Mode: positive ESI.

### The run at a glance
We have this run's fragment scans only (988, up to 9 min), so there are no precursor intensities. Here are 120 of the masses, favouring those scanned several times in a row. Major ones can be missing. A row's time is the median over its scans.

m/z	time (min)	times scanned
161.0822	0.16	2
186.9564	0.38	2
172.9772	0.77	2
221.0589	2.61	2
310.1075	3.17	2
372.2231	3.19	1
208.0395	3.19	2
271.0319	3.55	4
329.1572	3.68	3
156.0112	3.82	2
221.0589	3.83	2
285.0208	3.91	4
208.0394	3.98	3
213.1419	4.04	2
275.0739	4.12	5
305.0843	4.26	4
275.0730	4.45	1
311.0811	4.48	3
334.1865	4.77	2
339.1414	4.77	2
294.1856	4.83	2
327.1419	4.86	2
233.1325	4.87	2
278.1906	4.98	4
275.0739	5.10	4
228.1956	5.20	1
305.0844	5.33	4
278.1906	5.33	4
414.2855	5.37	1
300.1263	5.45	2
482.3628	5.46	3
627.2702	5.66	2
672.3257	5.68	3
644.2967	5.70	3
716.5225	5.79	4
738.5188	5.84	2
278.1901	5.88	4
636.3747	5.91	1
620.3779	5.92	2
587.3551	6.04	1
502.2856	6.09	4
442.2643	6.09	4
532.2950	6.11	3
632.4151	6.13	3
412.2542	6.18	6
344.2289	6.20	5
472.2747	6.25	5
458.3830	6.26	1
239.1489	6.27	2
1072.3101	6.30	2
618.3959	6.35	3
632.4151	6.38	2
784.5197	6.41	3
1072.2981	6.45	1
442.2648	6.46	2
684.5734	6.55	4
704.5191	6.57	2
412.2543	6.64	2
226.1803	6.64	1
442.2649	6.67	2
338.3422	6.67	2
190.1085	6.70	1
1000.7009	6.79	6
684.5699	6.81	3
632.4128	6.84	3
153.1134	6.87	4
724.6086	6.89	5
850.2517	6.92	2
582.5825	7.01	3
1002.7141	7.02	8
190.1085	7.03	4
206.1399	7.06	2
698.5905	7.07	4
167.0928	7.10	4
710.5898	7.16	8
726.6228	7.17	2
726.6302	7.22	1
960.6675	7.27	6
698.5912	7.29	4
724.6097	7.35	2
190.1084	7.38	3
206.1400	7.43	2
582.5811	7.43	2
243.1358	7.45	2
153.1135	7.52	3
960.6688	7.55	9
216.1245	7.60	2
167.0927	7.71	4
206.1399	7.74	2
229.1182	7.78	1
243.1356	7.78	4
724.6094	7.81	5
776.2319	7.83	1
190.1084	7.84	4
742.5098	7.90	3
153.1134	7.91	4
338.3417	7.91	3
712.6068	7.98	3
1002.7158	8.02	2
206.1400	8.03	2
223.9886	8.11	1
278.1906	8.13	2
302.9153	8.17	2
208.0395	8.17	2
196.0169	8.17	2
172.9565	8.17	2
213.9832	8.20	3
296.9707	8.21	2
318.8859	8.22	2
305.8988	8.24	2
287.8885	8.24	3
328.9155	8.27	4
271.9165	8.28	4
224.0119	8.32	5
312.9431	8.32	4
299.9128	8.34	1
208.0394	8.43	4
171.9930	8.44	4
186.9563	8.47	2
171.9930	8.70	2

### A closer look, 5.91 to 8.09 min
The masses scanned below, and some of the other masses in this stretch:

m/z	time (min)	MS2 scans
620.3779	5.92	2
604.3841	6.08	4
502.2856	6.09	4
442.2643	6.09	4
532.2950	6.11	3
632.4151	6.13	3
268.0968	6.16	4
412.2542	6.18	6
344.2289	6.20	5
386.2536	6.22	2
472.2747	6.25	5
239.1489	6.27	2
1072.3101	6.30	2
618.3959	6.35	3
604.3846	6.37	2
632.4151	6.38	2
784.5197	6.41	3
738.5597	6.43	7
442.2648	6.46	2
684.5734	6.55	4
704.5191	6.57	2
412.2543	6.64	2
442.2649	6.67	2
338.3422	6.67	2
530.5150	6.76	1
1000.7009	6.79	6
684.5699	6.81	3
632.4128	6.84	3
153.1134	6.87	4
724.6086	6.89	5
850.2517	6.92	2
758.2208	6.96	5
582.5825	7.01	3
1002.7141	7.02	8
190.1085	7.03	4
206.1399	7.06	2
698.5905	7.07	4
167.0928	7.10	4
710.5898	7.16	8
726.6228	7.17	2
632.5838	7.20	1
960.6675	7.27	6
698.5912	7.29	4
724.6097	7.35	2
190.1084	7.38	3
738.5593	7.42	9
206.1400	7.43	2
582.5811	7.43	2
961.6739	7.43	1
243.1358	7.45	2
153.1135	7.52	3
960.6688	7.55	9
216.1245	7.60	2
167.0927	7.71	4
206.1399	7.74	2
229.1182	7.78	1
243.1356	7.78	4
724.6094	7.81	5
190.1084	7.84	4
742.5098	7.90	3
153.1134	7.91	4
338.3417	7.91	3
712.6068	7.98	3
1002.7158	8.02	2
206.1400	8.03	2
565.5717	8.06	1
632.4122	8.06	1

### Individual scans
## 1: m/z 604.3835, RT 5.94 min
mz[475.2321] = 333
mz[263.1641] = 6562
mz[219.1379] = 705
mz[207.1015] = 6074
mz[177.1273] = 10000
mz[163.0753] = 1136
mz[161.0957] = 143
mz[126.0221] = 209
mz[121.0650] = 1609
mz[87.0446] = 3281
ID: Likely Cc1cc(CCC(=O)OCCOCCOCCOC(=O)CCc2cc(C)c(O)c(C(C)(C)C)c2)cc(C(C)(C)C)c1O (C34H50O8, [M+NH4]+). Estimated probability 0.85.
Chance of each structure for C34H50O8 [M+NH4]+: Cc1cc(CCC(=O)OCCOCCOCCOC(=O)CCc2cc(C)c(O)c(C(C)(C)C)c2)cc(C(C)(C)C)c1O: 0.85; not listed: 0.15
Peak formulas, by exact mass: m/z 87.0446 C4H7O2+; m/z 121.0650 C8H9O+; m/z 163.0753 C10H11O2+; m/z 177.1273 C12H17O+ (*Cc1cc(C)c(O)c(C(C)(C)C)c1); m/z 207.1015 C12H15O3+; m/z 219.1379 C14H19O2+ (*C(=O)CCc1cc(C)c(O)c(C(C)(C)C)c1); m/z 263.1641 C16H23O3+ (*CCOC(=O)CCc1cc(C)c(O)c(C(C)(C)C)c1)

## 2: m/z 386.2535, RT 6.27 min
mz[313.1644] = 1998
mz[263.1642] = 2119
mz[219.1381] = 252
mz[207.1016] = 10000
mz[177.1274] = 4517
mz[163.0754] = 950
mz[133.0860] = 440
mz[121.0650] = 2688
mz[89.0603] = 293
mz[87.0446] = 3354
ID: Likely Cc1cc(CCC(=O)OCCOCCOCCO)cc(C(C)(C)C)c1O (C20H32O6, [M+NH4]+). Estimated probability 0.80.
Chance of each structure for C20H32O6 [M+NH4]+: Cc1cc(CCC(=O)OCCOCCOCCO)cc(C(C)(C)C)c1O: 0.80; not listed: 0.20
Peak formulas, by exact mass: m/z 87.0446 C4H7O2+; m/z 121.0650 C8H9O+; m/z 133.0860 C6H13O3+ (*CCOCCOCCO); m/z 163.0754 C10H11O2+; m/z 177.1274 C12H17O+ (*Cc1cc(C)c(O)c(C(C)(C)C)c1); m/z 207.1016 C12H15O3+; m/z 313.1644 C16H25O6+ (*c1cc(CCC(=O)OCCOCCOCCO)cc(C)c1O)

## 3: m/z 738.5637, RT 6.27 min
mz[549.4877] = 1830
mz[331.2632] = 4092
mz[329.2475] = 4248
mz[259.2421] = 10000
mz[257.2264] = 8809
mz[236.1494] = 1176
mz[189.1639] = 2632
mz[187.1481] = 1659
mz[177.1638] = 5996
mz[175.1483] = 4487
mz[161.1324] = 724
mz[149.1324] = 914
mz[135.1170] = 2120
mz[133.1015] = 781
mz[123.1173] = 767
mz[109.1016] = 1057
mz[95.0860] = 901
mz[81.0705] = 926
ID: Likely formula C46H72O6 ([M+NH4]+, ion C46H76NO6+). Estimated probability 0.78.
Chance of each structure for C46H72O6 [M+NH4]+: CC(C)C1=CC2=CCC3C(C)(C(=O)OCCOCCOCCOC(=O)C4(C)CCCC5(C)C6CCC(C(C)C)CC6=CCC45)CCCC3(C)C2CC1 (in silico): 0.17; not listed: 0.83
Peak formulas, by exact mass: m/z 81.0705 C6H9+; m/z 95.0860 C7H11+; m/z 109.1016 C8H13+; m/z 123.1173 C9H15+; m/z 133.1015 C10H13+; m/z 135.1170 C10H15+; m/z 149.1324 C11H17+; m/z 161.1324 C12H17+; m/z 175.1483 C13H19+; m/z 177.1638 C13H21+; m/z 187.1481 C14H19+; m/z 189.1639 C14H21+; m/z 236.1494 C10H22NO5+; m/z 257.2264 C19H29+; m/z 259.2421 C19H31+; m/z 329.2475 C22H33O2+; m/z 331.2632 C22H35O2+; m/z 549.4877 C35H65O4+

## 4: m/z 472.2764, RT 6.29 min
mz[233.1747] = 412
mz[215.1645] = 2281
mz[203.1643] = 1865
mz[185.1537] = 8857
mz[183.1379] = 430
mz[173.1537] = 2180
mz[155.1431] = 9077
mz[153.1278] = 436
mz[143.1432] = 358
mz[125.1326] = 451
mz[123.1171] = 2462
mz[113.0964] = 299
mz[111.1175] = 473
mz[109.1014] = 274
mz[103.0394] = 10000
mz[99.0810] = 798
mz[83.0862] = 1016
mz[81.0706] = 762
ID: Likely formula C20H38O11 ([M+NH4]+, ion C20H42NO11+). Estimated probability 0.86.
Peak formulas, by exact mass: m/z 81.0706 C6H9+; m/z 83.0862 C6H11+; m/z 99.0810 C6H11O+; m/z 103.0394 C4H7O3+; m/z 111.1175 C8H15+; m/z 123.1171 C9H15+; m/z 125.1326 C9H17+; m/z 153.1278 C10H17O+; m/z 155.1431 C10H19O+; m/z 173.1537 C10H21O2+; m/z 183.1379 C11H19O2+; m/z 185.1537 C11H21O2+; m/z 203.1643 C11H23O3+; m/z 215.1645 C12H23O3+; m/z 233.1747 C12H25O4+

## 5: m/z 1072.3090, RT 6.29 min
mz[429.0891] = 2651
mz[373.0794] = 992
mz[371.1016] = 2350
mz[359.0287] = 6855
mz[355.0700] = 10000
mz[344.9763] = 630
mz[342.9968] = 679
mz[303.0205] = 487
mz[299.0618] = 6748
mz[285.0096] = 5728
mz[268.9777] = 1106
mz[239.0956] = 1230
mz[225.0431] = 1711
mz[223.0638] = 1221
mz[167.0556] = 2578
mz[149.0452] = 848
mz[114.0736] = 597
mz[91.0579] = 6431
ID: Reads as siloxane background ion. Estimated probability 0.95.

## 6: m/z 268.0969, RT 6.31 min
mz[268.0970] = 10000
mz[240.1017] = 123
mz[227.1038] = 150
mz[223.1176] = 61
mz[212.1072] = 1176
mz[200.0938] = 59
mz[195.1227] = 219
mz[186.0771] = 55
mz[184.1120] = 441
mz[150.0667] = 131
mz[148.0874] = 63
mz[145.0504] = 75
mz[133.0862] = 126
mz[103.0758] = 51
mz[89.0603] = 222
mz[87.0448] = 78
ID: The ion is C16H14NO3+. Estimated probability 0.99.
Peak formulas, by exact mass: m/z 87.0448 C4H7O2+; m/z 184.1120 C13H14N+ (C3O3 lost); m/z 212.1072 C14H14NO+ (C2O2 lost); m/z 240.1017 C15H14NO2+ (CO lost); m/z 268.0970 C16H14NO3+ precursor

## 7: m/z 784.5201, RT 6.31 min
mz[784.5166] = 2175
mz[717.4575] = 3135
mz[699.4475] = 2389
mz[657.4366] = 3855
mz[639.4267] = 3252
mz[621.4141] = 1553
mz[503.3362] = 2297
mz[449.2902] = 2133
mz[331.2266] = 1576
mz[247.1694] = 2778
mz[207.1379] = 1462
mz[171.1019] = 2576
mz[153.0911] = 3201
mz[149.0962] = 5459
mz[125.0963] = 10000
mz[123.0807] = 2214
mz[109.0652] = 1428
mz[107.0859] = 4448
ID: Tentatively COC1CC(CC2CCC(C)C(C(C)C(=O)O)O2)OC2(OC(C)(C3CCC(C)(C4OC(C5OC(O)(COC(C)=O)C(C)CC5C)CC4C)O3)CC2C)C1C or a related isomer (C42H70O12, [M+NH4]+). Estimated probability 0.52.
Chance of each structure for C42H70O12 [M+NH4]+: COC1CC(CC2CCC(C)C(C(C)C(=O)O)O2)OC2(OC(C)(C3CCC(C)(C4OC(C5OC(O)(COC(C)=O)C(C)CC5C)CC4C)O3)CC2C)C1C: 0.39; not listed: 0.61
Peak formulas, by exact mass: m/z 107.0859 C8H11+; m/z 109.0652 C7H9O+; m/z 123.0807 C8H11O+; m/z 125.0963 C8H13O+; m/z 149.0962 C10H13O+; m/z 153.0911 C9H13O2+; m/z 171.1019 C9H15O3+; m/z 207.1379 C13H19O2+; m/z 247.1694 C16H23O2+; m/z 331.2266 C21H31O3+; m/z 449.2902 C26H41O6+; m/z 503.3362 C30H47O6+; m/z 621.4141 C39H57O6+; m/z 639.4267 C39H59O7+; m/z 657.4366 C39H61O8+; m/z 699.4475 C41H63O9+; m/z 717.4575 C41H65O10+; m/z 784.5166 C42H74NO12+ precursor

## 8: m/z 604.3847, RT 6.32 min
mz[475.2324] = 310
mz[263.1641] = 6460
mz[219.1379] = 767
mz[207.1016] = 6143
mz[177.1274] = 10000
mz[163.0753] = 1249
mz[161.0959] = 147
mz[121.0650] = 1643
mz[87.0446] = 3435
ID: Likely Cc1cc(CCC(=O)OCCOCCOCCOC(=O)CCc2cc(C)c(O)c(C(C)(C)C)c2)cc(C(C)(C)C)c1O (C34H50O8, [M+NH4]+). Estimated probability 0.85.
Chance of each structure for C34H50O8 [M+NH4]+: Cc1cc(CCC(=O)OCCOCCOCCOC(=O)CCc2cc(C)c(O)c(C(C)(C)C)c2)cc(C(C)(C)C)c1O: 0.85; not listed: 0.15
Peak formulas, by exact mass: m/z 87.0446 C4H7O2+; m/z 121.0650 C8H9O+; m/z 163.0753 C10H11O2+; m/z 177.1274 C12H17O+ (*Cc1cc(C)c(O)c(C(C)(C)C)c1); m/z 207.1016 C12H15O3+; m/z 219.1379 C14H19O2+ (*C(=O)CCc1cc(C)c(O)c(C(C)(C)C)c1); m/z 263.1641 C16H23O3+ (*CCOC(=O)CCc1cc(C)c(O)c(C(C)(C)C)c1)

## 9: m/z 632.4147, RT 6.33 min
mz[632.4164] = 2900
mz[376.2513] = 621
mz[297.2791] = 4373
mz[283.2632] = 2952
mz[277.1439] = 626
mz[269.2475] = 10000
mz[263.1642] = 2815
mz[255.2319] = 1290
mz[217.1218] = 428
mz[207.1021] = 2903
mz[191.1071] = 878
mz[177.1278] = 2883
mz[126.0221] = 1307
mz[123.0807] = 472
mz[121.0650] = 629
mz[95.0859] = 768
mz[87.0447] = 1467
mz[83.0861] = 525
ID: Best ion formula, uncertain: C36H58NO8+. A better scan would help confirm this. Estimated probability 0.73.
Chance of each structure for C36H54O8 [M+NH4]+: Cc1cc(CCC(=O)OCCOCCCCOCCOC(=O)CCc2cc(C)c(O)c(C(C)(C)C)c2)cc(C(C)(C)C)c1O (in silico): 0.10; not listed: 0.90
Peak formulas, by exact mass: m/z 83.0861 C6H11+; m/z 87.0447 C4H7O2+; m/z 95.0859 C7H11+; m/z 121.0650 C8H9O+; m/z 123.0807 C8H11O+; m/z 177.1278 C12H17O+; m/z 191.1071 C12H15O2+; m/z 207.1021 C12H15O3+; m/z 255.2319 C16H31O2+; m/z 263.1642 C16H23O3+; m/z 269.2475 C17H33O2+; m/z 277.1439 C16H21O4+; m/z 283.2632 C18H35O2+; m/z 297.2791 C19H37O2+; m/z 376.2513 C22H34NO4+; m/z 632.4164 C36H58NO8+ precursor

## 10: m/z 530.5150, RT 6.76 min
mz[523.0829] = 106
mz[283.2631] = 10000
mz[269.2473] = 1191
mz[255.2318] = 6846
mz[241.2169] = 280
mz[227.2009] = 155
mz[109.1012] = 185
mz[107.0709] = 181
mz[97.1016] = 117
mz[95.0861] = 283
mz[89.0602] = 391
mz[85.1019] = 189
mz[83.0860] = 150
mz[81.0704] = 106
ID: Best ion formula, uncertain: C32H68NO4+.
Peak formulas, by exact mass: m/z 255.2318 C16H31O2+; m/z 269.2473 C17H33O2+; m/z 283.2631 C18H35O2+

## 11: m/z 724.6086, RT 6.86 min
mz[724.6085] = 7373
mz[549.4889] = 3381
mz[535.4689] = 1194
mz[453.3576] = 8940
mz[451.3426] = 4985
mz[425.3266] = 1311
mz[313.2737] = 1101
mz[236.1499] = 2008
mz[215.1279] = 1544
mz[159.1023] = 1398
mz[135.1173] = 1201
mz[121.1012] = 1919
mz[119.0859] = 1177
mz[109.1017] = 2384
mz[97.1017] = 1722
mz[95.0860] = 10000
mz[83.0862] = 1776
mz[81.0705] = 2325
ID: DGTS or DGTA betaine lipid; DGTS 33:1; C43H81NO7; [M+H]+. Only the total of carbons and double bonds is known.
Peak formulas, by exact mass: m/z 81.0705 C6H9+; m/z 83.0862 C6H11+; m/z 95.0860 C7H11+; m/z 97.1017 C7H13+; m/z 109.1017 C8H13+; m/z 119.0859 C9H11+; m/z 121.1012 C9H13+; m/z 135.1173 C10H15+; m/z 159.1023 C8H15O3+; m/z 215.1279 C11H19O4+; m/z 236.1499 C10H22NO5+; m/z 313.2737 C19H37O3+; m/z 425.3266 C25H45O5+; m/z 451.3426 C27H47O5+; m/z 453.3576 C27H49O5+; m/z 549.4889 C35H65O4+; m/z 724.6085 C43H82NO7+ precursor

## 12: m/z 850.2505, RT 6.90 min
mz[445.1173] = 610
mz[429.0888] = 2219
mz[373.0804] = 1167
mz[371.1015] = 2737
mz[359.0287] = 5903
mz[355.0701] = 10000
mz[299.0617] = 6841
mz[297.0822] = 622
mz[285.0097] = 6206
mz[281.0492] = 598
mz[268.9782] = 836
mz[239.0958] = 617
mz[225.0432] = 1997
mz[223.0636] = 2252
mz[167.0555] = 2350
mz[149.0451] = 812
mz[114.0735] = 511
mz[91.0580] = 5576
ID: Reads as siloxane background ion. Estimated probability 0.95.

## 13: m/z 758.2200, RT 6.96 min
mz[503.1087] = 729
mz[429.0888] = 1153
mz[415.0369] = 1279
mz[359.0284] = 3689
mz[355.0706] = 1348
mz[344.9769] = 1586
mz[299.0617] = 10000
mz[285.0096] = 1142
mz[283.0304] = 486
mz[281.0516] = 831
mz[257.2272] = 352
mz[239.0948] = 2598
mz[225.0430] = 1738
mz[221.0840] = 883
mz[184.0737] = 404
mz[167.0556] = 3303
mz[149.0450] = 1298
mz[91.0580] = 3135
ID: Reads as siloxane background ion. Estimated probability 0.95.

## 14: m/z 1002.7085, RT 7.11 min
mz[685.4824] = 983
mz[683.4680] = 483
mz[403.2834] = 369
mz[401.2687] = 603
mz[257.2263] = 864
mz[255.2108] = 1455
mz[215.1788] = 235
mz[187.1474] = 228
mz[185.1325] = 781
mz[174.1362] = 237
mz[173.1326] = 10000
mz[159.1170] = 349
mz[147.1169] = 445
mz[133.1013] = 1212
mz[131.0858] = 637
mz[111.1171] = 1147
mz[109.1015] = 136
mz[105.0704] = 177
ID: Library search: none. No formula scored well. Fragments with one fitting formula: 173.1326 C13H17+, 133.1013 C10H13+, 131.0858 C10H11+, 111.1171 C8H15+.

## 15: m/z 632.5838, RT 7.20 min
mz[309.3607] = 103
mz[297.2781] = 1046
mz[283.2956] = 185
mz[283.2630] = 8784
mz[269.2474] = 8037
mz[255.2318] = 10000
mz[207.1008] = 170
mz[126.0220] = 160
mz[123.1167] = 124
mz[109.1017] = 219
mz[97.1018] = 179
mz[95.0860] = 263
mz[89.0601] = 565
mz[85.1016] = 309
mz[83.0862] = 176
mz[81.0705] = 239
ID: Likely formula C37H74O6 ([M+NH4]+, ion C37H78NO6+). Estimated probability 0.83.
Chance of each structure for C37H74O6 [M+NH4]+: CCCCCCCCCCCCCCCCCCCCCCCCCCCCC(=O)OCCOCCOCCOCCO (in silico): 0.14; CCCCCCCCCCCCCCCC(=O)OCCOCCOCCOCCOCCCCCCCCCCCCC: 0.09; not listed: 0.77
Peak formulas, by exact mass: m/z 255.2318 C16H31O2+; m/z 269.2474 C17H33O2+; m/z 283.2630 C18H35O2+

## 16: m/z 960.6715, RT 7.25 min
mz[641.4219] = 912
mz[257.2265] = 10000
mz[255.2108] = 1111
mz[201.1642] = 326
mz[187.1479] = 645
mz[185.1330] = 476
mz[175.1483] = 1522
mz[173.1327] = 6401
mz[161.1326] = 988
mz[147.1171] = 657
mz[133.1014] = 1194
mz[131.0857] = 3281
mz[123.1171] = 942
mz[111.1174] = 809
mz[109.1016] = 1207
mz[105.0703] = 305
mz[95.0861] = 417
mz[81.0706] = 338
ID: Likely formula C62H86O7 ([M+NH4]+, ion C62H90NO7+). Estimated probability 0.81.
Peak formulas, by exact mass: m/z 95.0861 C7H11+; m/z 109.1016 C8H13+; m/z 111.1174 C8H15+; m/z 123.1171 C9H15+; m/z 131.0857 C10H11+; m/z 133.1014 C10H13+; m/z 147.1171 C11H15+; m/z 161.1326 C12H17+; m/z 173.1327 C13H17+; m/z 175.1483 C13H19+; m/z 185.1330 C14H17+; m/z 187.1479 C14H19+; m/z 255.2108 C19H27+; m/z 257.2265 C19H29+; m/z 641.4219 C42H57O5+

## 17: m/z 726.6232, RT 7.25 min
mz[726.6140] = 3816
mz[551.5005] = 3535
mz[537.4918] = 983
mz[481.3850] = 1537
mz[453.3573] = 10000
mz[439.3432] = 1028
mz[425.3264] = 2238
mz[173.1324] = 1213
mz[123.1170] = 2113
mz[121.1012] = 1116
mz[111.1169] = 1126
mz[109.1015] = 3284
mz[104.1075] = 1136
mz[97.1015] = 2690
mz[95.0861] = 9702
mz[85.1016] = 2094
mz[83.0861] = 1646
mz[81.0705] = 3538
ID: Best ion formula, uncertain: C43H84NO7+.
Peak formulas, by exact mass: m/z 81.0705 C6H9+; m/z 83.0861 C6H11+; m/z 85.1016 C6H13+; m/z 95.0861 C7H11+; m/z 97.1015 C7H13+; m/z 109.1015 C8H13+; m/z 111.1169 C8H15+; m/z 121.1012 C9H13+; m/z 123.1170 C9H15+; m/z 173.1324 C13H17+; m/z 425.3264 C25H45O5+; m/z 439.3432 C26H47O5+; m/z 453.3573 C27H49O5+; m/z 537.4918 C34H65O4+

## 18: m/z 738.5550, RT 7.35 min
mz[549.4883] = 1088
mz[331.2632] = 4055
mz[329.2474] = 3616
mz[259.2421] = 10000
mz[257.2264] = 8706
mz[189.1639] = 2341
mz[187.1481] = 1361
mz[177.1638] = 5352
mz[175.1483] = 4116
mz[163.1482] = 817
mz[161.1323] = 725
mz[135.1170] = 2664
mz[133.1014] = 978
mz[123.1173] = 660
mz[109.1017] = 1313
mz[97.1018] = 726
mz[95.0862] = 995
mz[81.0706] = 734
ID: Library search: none. Ranked ion formulas (unconfirmed): C42H76NO9+ 0.21. Fragments with one fitting formula: 163.1482 C12H19+, 161.1323 C12H17+, 135.1170 C10H15+, 133.1014 C10H13+, 123.1173 C9H15+, 109.1017 C8H13+, 97.1018 C7H13+, 95.0862 C7H11+, 81.0706 C6H9+.

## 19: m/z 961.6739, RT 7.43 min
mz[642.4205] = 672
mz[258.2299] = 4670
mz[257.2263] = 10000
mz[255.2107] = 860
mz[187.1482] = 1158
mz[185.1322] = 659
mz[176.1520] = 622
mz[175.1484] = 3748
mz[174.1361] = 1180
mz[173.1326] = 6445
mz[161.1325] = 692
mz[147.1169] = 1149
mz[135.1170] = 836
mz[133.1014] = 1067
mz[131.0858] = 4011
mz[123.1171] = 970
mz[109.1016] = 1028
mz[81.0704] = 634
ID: Likely formula C62H86O7 ([M+NH4]+, ion C62H90NO7+). What was isolated is the M+1 isotope of that ion. Estimated probability 0.75.

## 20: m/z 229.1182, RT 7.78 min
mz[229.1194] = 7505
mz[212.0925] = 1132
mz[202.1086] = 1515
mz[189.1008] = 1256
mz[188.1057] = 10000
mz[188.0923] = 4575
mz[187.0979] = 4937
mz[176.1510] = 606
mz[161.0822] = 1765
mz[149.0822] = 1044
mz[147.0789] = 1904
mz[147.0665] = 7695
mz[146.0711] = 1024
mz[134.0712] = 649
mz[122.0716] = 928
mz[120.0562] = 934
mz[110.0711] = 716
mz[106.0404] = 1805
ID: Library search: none. Ranked ion formulas (unconfirmed): C10H17N2O4+ 0.86. If right, neutral C10H16N2O4, [M+H]+. If C10H17N2O4+: fragment formulas: 212.0925 C10H14NO4+, 202.1086 C9H16NO4+, 188.0923 C8H14NO4+, 187.0979 C9H15O4+, 161.0822 C7H13O4+, 149.0822 C6H13O4+, 147.0665 C6H11O4+. Precursor loses NH3 to 212.0925, HCN to 202.1086.

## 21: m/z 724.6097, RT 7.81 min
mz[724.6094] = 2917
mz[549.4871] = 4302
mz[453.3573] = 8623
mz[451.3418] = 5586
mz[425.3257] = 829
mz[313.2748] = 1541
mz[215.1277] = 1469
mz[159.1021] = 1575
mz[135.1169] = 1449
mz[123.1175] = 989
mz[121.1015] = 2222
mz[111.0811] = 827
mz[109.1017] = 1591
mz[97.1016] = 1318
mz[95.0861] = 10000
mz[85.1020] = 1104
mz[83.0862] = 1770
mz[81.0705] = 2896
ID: Best ion formula, uncertain: C43H82NO7+. Estimated probability 0.68.
Peak formulas, by exact mass: m/z 81.0705 C6H9+; m/z 83.0862 C6H11+; m/z 85.1020 C6H13+; m/z 95.0861 C7H11+; m/z 97.1016 C7H13+; m/z 109.1017 C8H13+; m/z 111.0811 C7H11O+; m/z 121.1015 C9H13+; m/z 123.1175 C9H15+; m/z 135.1169 C10H15+; m/z 159.1021 C8H15O3+; m/z 215.1277 C11H19O4+; m/z 313.2748 C19H37O3+; m/z 425.3257 C25H45O5+; m/z 451.3418 C27H47O5+; m/z 453.3573 C27H49O5+; m/z 549.4871 C35H65O4+; m/z 724.6094 C43H82NO7+ precursor

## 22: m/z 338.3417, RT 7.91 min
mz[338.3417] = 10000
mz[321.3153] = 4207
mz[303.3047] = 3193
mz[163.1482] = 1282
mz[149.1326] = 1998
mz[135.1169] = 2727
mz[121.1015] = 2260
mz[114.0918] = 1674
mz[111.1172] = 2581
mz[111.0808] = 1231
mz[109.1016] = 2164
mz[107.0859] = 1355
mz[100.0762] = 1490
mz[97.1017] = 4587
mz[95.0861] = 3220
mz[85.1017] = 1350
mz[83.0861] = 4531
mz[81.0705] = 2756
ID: Likely formula C22H43NO ([M+H]+, ion C22H44NO+). Estimated probability 0.98. Class: Fatty Acyls.
Peak formulas, by exact mass: m/z 81.0705 C6H9+; m/z 83.0861 C6H11+; m/z 85.1017 C6H13+; m/z 95.0861 C7H11+; m/z 97.1017 C7H13+; m/z 100.0762 C5H10NO+; m/z 107.0859 C8H11+; m/z 109.1016 C8H13+; m/z 111.0808 C7H11O+; m/z 111.1172 C8H15+; m/z 114.0918 C6H12NO+; m/z 121.1015 C9H13+; m/z 135.1169 C10H15+; m/z 149.1326 C11H17+; m/z 163.1482 C12H19+; m/z 303.3047 C22H39+ (H2O + NH3 lost); m/z 321.3153 C22H41O+ (NH3 lost); m/z 338.3417 C22H44NO+ precursor

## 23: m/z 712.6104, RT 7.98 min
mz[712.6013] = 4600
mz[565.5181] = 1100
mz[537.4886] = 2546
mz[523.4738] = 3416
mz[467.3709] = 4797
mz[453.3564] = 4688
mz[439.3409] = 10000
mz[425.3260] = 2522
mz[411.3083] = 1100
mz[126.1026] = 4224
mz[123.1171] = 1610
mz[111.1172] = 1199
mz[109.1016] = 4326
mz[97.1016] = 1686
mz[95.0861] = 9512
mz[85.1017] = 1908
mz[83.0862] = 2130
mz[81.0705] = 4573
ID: Best ion formula, uncertain: C42H82NO7+. Estimated probability 0.81.
Peak formulas, by exact mass: m/z 81.0705 C6H9+; m/z 83.0862 C6H11+; m/z 85.1017 C6H13+; m/z 95.0861 C7H11+; m/z 97.1016 C7H13+; m/z 109.1016 C8H13+; m/z 111.1172 C8H15+; m/z 123.1171 C9H15+; m/z 425.3260 C25H45O5+; m/z 523.4738 C33H63O4+; m/z 537.4886 C34H65O4+; m/z 565.5181 C36H69O4+

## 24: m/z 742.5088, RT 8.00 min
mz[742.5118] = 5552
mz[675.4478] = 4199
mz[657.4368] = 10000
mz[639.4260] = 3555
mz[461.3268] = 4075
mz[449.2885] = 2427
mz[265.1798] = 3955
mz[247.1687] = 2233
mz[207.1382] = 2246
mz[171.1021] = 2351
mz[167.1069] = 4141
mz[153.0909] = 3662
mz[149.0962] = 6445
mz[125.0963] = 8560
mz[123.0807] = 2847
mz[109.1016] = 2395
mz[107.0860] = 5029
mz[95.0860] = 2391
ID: [M+NH4]+ of C40H68O11; probably Nigericin, COC1CC(CC2CCC(C)C(C(C)C(=O)O)O2)OC2(OC(C)(C3CCC(C)(C4OC(C5OC(O)(CO)C(C)CC5C)CC4C)O3)CC2C)C1C or a near isomer. Estimated probability 0.88.
Chance of each structure for C40H68O11 [M+NH4]+: Nigericin, COC1CC(CC2CCC(C)C(C(C)C(=O)O)O2)OC2(OC(C)(C3CCC(C)(C4OC(C5OC(O)(CO)C(C)CC5C)CC4C)O3)CC2C)C1C: 0.42; Abierixin, COC1CC(CC(O)CCC(C)C=C(C)C(=O)O)OC2(OC(C)(C3CCC(C)(C4OC(C5OC(O)(CO)C(C)CC5C)CC4C)O3)CC2C)C1C: 0.14; not listed: 0.44
Peak formulas, by exact mass: m/z 95.0860 C7H11+; m/z 107.0860 C8H11+; m/z 109.1016 C8H13+; m/z 123.0807 C8H11O+; m/z 125.0963 C8H13O+; m/z 149.0962 C10H13O+; m/z 153.0909 C9H13O2+; m/z 167.1069 C10H15O2+; m/z 171.1021 C9H15O3+; m/z 207.1382 C13H19O2+; m/z 265.1798 C16H25O3+; m/z 461.3268 C28H45O5+; m/z 639.4260 C39H59O7+; m/z 657.4368 C39H61O8+; m/z 675.4478 C39H63O9+; m/z 742.5118 C40H72NO11+ precursor

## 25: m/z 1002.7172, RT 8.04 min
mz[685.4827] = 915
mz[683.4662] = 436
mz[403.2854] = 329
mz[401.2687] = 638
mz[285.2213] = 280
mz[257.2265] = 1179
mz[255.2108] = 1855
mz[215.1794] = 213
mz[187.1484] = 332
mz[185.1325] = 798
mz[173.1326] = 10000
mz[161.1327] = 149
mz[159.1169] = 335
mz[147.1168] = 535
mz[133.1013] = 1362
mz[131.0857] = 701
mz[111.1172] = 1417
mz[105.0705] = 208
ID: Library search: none. No formula scored well. Fragments with one fitting formula: 173.1326 C13H17+, 147.1168 C11H15+, 133.1013 C10H13+, 131.0857 C10H11+, 111.1172 C8H15+.

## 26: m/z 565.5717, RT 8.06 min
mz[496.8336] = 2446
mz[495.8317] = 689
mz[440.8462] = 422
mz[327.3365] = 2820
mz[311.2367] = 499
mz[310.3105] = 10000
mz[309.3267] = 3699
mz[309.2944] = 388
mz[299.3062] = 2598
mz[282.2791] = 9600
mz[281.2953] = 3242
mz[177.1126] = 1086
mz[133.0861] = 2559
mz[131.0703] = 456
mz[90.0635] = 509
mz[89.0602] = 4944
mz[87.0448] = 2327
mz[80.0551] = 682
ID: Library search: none. No formula scored well. Fragments with one fitting formula: 89.0602 C4H9O2+, 87.0448 C4H7O2+.

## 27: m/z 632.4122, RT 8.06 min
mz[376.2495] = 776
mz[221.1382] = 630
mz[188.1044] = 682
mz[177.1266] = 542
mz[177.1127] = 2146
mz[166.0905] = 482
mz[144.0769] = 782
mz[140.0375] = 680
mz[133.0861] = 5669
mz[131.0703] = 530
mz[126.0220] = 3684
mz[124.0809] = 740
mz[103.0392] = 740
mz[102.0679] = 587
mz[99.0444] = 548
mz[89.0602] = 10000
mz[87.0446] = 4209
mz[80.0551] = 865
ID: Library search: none. No formula scored well. Fragments with one fitting formula: 144.0769 C5H10N3O2+, 103.0392 C4H7O3+, 99.0444 C5H7O2+, 89.0602 C4H9O2+, 87.0446 C4H7O2+.

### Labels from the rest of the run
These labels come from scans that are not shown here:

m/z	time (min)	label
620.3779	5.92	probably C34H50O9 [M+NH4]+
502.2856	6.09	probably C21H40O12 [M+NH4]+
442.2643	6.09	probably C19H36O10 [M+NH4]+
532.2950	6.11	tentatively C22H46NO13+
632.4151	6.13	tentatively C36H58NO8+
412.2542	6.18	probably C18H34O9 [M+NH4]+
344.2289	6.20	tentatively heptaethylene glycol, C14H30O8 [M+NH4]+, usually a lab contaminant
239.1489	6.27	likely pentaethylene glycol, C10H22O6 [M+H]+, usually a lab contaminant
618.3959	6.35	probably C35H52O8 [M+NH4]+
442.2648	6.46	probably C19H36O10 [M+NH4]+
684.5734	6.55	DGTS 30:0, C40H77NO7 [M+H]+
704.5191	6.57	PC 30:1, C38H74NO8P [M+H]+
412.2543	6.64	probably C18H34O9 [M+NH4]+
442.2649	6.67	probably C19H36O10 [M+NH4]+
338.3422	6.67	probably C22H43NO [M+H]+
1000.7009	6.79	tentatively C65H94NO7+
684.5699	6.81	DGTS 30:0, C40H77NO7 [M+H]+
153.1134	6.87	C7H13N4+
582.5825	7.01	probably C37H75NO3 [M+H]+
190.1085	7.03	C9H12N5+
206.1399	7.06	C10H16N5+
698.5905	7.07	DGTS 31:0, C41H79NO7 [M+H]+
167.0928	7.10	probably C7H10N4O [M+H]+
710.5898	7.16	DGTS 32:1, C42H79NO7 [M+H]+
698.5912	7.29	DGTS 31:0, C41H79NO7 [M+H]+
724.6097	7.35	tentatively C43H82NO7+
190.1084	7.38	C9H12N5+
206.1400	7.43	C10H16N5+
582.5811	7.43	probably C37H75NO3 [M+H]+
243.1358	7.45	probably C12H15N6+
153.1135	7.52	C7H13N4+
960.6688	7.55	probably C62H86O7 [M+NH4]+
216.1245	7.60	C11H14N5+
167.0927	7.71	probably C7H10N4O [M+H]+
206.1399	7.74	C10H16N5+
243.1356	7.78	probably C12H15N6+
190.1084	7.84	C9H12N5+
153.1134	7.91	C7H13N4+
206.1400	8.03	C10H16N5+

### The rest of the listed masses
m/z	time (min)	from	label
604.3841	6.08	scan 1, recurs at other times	likely Cc1cc(CCC(=O)OCCOCCOCCOC(=O)CCc2cc(C)c(O)c(C(C)(C)C)c2)cc(C(C)(C)C)c1O, C34H50O8 [M+NH4]+, usually a lab contaminant (perhaps background, or a peak's tail)
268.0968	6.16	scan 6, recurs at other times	C16H14NO3+ (perhaps background, or a peak's tail)
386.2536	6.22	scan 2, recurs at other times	likely Cc1cc(CCC(=O)OCCOCCOCCO)cc(C(C)(C)C)c1O, C20H32O6 [M+NH4]+, usually a lab contaminant (perhaps background, or a peak's tail)
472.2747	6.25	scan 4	probably C20H38O11 [M+NH4]+
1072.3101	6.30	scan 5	probably a siloxane background ion
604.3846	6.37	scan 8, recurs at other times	likely Cc1cc(CCC(=O)OCCOCCOCCOC(=O)CCc2cc(C)c(O)c(C(C)(C)C)c2)cc(C(C)(C)C)c1O, C34H50O8 [M+NH4]+, usually a lab contaminant (perhaps background, or a peak's tail)
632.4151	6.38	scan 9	tentatively C36H58NO8+
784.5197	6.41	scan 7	tentatively COC1CC(CC2CCC(C)C(C(C)C(=O)O)O2)OC2(OC(C)(C3CCC(C)(C4OC(C5OC(O)(COC(C)=O)C(C)CC5C)CC4C)O3)CC2C)C1C or an isomer, C42H70O12 [M+NH4]+
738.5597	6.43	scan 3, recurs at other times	probably C46H72O6 [M+NH4]+ (perhaps background, or a peak's tail)
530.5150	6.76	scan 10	tentatively C32H68NO4+
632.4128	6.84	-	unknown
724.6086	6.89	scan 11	DGTS 33:1, C43H81NO7 [M+H]+
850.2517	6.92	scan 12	probably a siloxane background ion
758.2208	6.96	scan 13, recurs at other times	probably a siloxane background ion (perhaps background, or a peak's tail)
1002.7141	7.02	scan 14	unknown
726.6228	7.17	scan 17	tentatively C43H84NO7+
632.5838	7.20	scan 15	probably C37H74O6 [M+NH4]+
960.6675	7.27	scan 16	probably C62H86O7 [M+NH4]+
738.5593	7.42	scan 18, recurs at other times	unknown (perhaps background, or a peak's tail)
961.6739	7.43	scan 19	perhaps an isotope peak of C62H90NO7+
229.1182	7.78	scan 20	unknown
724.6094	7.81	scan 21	tentatively C43H82NO7+
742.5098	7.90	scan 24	likely Nigericin or an isomer, C40H68O11 [M+NH4]+
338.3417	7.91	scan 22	probably C22H43NO [M+H]+
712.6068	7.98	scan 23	tentatively C42H82NO7+
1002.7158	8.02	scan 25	unknown
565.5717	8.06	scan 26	unknown
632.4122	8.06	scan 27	unknown